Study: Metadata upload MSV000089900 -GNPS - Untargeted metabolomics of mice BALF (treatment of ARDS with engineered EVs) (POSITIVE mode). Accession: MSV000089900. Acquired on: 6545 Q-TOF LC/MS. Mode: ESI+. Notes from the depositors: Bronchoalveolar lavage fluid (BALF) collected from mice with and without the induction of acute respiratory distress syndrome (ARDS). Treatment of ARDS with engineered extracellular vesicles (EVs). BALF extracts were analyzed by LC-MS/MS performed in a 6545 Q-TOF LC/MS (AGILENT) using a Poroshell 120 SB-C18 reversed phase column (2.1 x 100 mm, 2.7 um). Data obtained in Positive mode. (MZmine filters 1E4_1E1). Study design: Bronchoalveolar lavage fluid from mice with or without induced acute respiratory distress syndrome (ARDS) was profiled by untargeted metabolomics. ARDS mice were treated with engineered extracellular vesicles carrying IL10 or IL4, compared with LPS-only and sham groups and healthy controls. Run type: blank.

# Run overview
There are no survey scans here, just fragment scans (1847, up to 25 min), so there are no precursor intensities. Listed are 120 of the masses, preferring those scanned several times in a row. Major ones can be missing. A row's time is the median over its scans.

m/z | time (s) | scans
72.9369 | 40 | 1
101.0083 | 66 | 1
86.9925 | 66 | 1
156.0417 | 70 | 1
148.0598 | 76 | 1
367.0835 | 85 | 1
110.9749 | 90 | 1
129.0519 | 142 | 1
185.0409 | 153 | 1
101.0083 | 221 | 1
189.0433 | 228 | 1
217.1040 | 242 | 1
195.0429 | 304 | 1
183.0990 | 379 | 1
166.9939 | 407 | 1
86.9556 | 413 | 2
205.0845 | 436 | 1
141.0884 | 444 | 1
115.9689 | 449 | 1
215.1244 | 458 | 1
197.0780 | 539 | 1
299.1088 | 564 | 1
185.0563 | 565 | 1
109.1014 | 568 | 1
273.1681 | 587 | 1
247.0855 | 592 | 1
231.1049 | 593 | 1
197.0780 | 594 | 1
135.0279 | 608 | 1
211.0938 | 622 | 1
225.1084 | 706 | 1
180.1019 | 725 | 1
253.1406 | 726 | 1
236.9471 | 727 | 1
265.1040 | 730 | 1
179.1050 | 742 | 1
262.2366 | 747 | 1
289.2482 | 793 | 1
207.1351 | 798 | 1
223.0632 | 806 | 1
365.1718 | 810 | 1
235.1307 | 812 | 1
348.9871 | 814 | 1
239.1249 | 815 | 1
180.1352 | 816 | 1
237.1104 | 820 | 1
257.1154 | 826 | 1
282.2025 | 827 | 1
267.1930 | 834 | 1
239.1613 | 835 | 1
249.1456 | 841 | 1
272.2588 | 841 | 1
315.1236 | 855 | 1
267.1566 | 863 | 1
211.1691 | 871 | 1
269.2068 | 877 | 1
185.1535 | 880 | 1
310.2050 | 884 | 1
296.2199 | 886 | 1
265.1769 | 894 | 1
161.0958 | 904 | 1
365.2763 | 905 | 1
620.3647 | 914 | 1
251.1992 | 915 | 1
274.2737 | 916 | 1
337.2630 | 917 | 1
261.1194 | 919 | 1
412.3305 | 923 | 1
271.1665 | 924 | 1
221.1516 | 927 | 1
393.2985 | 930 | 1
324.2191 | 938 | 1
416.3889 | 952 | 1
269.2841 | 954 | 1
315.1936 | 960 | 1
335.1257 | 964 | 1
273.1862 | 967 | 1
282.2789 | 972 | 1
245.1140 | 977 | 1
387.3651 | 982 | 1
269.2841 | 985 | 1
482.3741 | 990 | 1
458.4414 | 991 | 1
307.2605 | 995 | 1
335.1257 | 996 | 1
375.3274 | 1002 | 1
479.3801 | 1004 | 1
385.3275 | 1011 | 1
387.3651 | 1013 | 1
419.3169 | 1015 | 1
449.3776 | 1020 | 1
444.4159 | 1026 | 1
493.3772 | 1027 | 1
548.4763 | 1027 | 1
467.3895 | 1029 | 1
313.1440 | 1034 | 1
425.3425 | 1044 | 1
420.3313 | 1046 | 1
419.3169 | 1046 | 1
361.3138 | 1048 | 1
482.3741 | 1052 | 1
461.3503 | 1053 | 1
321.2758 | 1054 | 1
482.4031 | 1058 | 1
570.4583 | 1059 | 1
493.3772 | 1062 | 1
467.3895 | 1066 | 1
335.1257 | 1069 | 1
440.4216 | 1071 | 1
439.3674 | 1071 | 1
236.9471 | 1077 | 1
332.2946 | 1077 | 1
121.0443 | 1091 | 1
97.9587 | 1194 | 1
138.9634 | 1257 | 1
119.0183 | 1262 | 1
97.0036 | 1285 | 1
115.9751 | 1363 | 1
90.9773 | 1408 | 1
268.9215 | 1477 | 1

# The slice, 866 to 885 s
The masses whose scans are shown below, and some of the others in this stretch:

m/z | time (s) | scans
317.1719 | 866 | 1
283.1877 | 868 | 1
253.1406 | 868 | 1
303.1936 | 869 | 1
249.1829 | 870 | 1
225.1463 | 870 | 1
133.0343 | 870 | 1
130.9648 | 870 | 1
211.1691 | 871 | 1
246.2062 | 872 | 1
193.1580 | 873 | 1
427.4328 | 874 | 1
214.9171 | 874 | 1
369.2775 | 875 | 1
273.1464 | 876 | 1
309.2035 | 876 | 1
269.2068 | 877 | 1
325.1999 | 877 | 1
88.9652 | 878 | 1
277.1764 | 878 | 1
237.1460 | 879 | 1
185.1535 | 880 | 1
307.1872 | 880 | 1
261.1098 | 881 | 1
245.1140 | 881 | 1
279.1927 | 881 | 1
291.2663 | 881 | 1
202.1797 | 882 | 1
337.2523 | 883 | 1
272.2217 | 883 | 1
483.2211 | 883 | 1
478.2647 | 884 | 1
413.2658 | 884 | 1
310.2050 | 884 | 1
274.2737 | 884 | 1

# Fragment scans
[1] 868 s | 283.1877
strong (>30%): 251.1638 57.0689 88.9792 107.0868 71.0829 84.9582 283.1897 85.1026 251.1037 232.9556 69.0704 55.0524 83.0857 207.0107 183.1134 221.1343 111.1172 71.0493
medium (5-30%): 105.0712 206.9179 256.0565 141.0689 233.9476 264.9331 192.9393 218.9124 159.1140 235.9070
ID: Formula: undetermined. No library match.

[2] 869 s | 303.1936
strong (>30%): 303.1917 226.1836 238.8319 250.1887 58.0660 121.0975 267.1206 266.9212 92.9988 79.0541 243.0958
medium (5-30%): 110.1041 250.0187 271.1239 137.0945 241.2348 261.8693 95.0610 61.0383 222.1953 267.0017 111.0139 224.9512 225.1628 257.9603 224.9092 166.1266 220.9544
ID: Formula: undetermined. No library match.

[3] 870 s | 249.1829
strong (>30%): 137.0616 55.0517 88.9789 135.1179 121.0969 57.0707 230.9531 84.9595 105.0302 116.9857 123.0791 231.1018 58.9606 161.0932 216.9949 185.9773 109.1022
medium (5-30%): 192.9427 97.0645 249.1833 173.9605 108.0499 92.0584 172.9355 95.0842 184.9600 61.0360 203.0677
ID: Formula: undetermined. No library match.

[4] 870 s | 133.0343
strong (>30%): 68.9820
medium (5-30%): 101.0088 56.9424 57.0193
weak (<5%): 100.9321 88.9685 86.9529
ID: Likely magnesium adduct ion: MgC3H9O4+. Estimated probability 0.74.

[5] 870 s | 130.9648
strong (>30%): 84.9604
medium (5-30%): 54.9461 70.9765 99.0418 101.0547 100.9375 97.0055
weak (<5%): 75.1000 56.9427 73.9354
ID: Reads as inorganic or metal-containing ion. Estimated probability 0.80.

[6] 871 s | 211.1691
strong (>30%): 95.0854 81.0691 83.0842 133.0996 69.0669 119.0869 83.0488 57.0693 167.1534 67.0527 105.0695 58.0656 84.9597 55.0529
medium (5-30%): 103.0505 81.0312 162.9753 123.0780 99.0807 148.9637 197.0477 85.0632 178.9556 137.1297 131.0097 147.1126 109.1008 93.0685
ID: Best ion formula, uncertain: C13H23O2+. Estimated probability 0.83.
Peak assignments:
55.0529 C4H7+ (loss of C9H16O2)
57.0693 C4H9+ (loss of C9H14O2)
67.0527 C5H7+ (loss of C8H16O2)
81.0691 C6H9+ (loss of C7H14O2)
83.0488 C5H7O+ (loss of C8H16O)
83.0842 C6H11+ (loss of C7H12O2)
85.0632 C5H9O+ (loss of C8H14O)
93.0685 C7H9+ (loss of C6H14O2)
95.0854 C7H11+ (loss of C6H12O2)
99.0807 C6H11O+ (loss of C7H12O)
105.0695 C8H9+
109.1008 C8H13+ (loss of C5H10O2)
133.0996 C10H13+

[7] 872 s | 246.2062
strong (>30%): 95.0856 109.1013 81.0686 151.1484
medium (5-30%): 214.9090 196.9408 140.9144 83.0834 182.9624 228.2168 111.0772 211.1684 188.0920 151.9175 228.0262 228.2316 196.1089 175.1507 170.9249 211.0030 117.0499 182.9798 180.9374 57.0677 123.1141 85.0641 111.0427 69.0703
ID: Ion formula C13H28NO3+; adduct and structure open. Some main peaks are unassigned, so the spectrum may be mixed.

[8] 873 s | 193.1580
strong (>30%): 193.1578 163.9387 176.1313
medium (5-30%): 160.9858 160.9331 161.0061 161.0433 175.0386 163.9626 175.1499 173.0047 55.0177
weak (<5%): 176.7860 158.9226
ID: Best ion formula, uncertain: C13H21O+. Another ion of the same compound would help confirm this.

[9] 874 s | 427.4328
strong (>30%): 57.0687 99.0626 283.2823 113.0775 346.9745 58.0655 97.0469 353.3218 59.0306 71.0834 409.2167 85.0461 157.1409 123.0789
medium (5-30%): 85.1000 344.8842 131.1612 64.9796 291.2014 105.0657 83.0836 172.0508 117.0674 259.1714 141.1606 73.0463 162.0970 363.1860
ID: Formula: undetermined. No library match.

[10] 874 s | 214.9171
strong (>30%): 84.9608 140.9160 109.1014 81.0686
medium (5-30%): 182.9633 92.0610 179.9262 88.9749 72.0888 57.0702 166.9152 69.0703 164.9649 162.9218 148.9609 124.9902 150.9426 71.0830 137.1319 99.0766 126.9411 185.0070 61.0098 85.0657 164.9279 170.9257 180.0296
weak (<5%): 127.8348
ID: Neutral losses: C2H2O3 to 140.9160. Formula: undetermined. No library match.

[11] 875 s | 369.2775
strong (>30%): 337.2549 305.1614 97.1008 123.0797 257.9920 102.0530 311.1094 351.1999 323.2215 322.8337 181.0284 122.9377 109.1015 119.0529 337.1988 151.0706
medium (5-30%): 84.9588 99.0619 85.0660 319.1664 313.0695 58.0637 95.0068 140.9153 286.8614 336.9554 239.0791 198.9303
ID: Formula: undetermined. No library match.

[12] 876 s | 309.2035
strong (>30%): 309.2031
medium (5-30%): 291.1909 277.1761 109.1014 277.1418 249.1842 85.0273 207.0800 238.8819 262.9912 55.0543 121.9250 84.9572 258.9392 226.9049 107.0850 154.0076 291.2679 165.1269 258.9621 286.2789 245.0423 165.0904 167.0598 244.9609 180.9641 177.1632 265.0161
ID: Neutral losses: H2O to 291.1909, CH4O to 277.1761, C2H4O2 to 249.1842. Candidate ion formulas, none certain: C13H29N2O6+, score 0.20. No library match.

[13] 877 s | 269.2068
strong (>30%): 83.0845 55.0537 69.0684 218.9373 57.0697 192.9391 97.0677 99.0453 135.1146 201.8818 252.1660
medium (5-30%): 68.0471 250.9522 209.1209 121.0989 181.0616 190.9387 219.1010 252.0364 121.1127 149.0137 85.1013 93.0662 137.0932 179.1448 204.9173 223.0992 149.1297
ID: Formula: undetermined. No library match.

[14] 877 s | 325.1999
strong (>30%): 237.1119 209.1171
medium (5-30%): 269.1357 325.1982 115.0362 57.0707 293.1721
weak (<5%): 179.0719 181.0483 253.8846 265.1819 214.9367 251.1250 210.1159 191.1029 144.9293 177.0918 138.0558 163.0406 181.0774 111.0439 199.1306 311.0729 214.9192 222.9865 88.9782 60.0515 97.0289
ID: Likely formula C18H28O5 ([M+H]+, ion C18H29O5+). Estimated probability 0.80.
Peak assignments:
57.0707 C4H9+
179.0719 C10H11O3+ (loss of C8H18O2)
209.1171 C12H17O3+ (loss of C6H12O2)
237.1119 C13H17O4+ (loss of C5H12O)
269.1357 C14H21O5+ (loss of C4H8)
293.1721 C17H25O4+ (loss of CH4O)
325.1982 precursor

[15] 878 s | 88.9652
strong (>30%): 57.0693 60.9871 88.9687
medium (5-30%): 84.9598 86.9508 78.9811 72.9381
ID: Reads as inorganic or metal-containing ion. Estimated probability 0.80.

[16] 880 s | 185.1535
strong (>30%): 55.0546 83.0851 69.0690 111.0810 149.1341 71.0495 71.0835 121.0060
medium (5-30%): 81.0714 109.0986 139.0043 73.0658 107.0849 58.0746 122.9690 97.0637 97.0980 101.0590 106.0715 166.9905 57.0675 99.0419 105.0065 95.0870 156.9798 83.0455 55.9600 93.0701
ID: Ion formula C11H21O2+; adduct and structure open. Estimated probability 0.99.
Peak assignments:
55.0546 C4H7+ (loss of C7H14O2)
69.0690 C5H9+ (loss of C6H12O2)
71.0495 C4H7O+ (loss of C7H14O)
73.0658 C4H9O+ (loss of C7H12O)
81.0714 C6H9+ (loss of C5H12O2)
83.0851 C6H11+ (loss of C5H10O2)
93.0701 C7H9+
95.0870 C7H11+ (loss of C4H10O2)
97.0637 C6H9O+ (loss of C5H12O)
101.0590 C5H9O2+ (loss of C6H12)
107.0849 C8H11+
111.0810 C7H11O+ (loss of C4H10O)
149.1341 C11H17+ (loss of 2 H2O)
Chance of each structure:
11-hydroxyundecanoic acid, O=C(O)CCCCCCCCCCO as [M+H-H2O]+: 0.21
CCCCCCC1(C)CCC(=O)O1 as [M+H]+: 0.05
delta-Undecalactone, CCCCCCC1CCCC(=O)O1 as [M+H]+: 0.04
something else: 0.70

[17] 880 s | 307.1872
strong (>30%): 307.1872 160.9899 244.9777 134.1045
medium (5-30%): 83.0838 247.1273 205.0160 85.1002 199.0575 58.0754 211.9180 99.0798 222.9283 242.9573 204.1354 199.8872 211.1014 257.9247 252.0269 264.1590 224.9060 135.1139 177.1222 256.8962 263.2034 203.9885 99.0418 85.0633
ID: Best ion formula, uncertain: C18H27O4+. Another ion of the same compound would help confirm this. Some main peaks are unassigned, so the spectrum may be mixed.

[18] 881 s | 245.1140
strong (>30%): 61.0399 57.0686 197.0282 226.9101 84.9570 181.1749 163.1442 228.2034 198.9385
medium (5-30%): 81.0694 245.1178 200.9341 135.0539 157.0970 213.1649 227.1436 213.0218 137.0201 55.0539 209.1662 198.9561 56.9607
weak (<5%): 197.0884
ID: Formula: undetermined. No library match.

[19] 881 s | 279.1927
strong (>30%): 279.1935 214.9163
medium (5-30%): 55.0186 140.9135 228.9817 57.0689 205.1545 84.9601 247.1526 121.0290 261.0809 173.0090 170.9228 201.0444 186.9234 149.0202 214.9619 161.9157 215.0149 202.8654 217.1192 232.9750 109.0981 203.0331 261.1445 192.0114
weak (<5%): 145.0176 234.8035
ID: Formula: undetermined. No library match.

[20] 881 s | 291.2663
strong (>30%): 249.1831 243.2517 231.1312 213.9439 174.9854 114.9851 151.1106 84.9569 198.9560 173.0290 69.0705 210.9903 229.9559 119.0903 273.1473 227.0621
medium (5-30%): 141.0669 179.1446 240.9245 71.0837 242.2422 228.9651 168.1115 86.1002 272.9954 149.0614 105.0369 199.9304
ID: Formula: undetermined. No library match.

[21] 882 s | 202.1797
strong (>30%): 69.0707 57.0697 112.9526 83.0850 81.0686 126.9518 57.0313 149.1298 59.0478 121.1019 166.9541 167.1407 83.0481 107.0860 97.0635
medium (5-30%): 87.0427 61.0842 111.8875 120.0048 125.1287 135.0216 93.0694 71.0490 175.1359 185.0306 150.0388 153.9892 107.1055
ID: Ion formula C11H24NO2+; adduct and structure open. Estimated probability 0.97.
Peak assignments:
57.0697 C4H9+ (loss of C7H15NO2)
59.0478 C3H7O+ (loss of C8H17NO)
69.0707 C5H9+ (loss of C6H15NO2)
71.0490 C4H7O+ (loss of C7H17NO)
81.0686 C6H9+
83.0481 C5H7O+
83.0850 C6H11+ (loss of C5H13NO2)
87.0427 C4H7O2+ (loss of C7H17N)
93.0694 C7H9+
97.0635 C6H9O+
107.0860 C8H11+
121.1019 C9H13+

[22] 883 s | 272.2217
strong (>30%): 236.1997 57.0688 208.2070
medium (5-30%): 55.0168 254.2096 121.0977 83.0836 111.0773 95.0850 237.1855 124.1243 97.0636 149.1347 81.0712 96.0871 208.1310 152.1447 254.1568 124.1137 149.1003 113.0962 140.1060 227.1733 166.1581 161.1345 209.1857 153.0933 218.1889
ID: Ion formula C15H30NO3+; adduct and structure open. Estimated probability 0.96.
Peak assignments:
55.0168 C3H3O+
57.0688 C4H9+
81.0712 C6H9+ (loss of C9H21NO3)
95.0850 C7H11+ (loss of C8H19NO3)
97.0636 C6H9O+ (loss of C9H21NO2)
113.0962 C7H13O+ (loss of C8H17NO2)
124.1137 C8H14N+ (loss of C7H16O3)
140.1060 C8H14NO+ (loss of C7H16O2)
152.1447 C10H18N+ (loss of C5H12O3)
166.1581 C11H20N+ (loss of C4H10O3)
208.2070 C14H26N+ (loss of CH2O2 + H2O)
218.1889 C15H24N+ (loss of 3 H2O)
236.1997 C15H26NO+ (loss of 2 H2O)
237.1855 C15H25O2+ (loss of H2O + NH3)
254.2096 C15H28NO2+ (loss of H2O)

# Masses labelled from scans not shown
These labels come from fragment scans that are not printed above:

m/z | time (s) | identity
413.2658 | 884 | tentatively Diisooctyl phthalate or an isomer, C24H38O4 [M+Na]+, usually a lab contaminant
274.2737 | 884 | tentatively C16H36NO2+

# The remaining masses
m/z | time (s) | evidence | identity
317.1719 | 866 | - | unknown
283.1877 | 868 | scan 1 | unknown
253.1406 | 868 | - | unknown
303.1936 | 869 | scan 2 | unknown
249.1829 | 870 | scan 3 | unknown
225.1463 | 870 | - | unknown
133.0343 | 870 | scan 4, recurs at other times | probably a magnesium adduct ion (perhaps background, or a peak's tail)
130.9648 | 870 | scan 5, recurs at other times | probably an inorganic or metal-containing ion (perhaps background, or a peak's tail)
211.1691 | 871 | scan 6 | tentatively C13H23O2+
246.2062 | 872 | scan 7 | probably C13H28NO3+ (the spectrum may be mixed)
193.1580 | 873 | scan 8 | tentatively C13H21O+
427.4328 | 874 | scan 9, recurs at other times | unknown (perhaps background, or a peak's tail)
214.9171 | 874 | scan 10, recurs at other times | unknown (perhaps background, or a peak's tail)
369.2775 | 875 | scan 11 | unknown
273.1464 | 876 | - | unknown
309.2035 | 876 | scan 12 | unknown
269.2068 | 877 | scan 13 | unknown
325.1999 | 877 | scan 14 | probably C18H28O5 [M+H]+
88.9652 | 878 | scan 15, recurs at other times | probably an inorganic or metal-containing ion (perhaps background, or a peak's tail)
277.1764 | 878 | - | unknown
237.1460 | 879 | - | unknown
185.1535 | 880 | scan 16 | C11H21O2+
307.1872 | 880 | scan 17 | tentatively C18H27O4+ (the spectrum may be mixed)
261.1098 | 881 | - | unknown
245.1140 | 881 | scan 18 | unknown
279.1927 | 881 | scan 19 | unknown
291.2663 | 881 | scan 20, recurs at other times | unknown (perhaps background, or a peak's tail)
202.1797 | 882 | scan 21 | C11H24NO2+
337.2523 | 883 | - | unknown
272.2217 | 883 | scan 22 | C15H30NO3+
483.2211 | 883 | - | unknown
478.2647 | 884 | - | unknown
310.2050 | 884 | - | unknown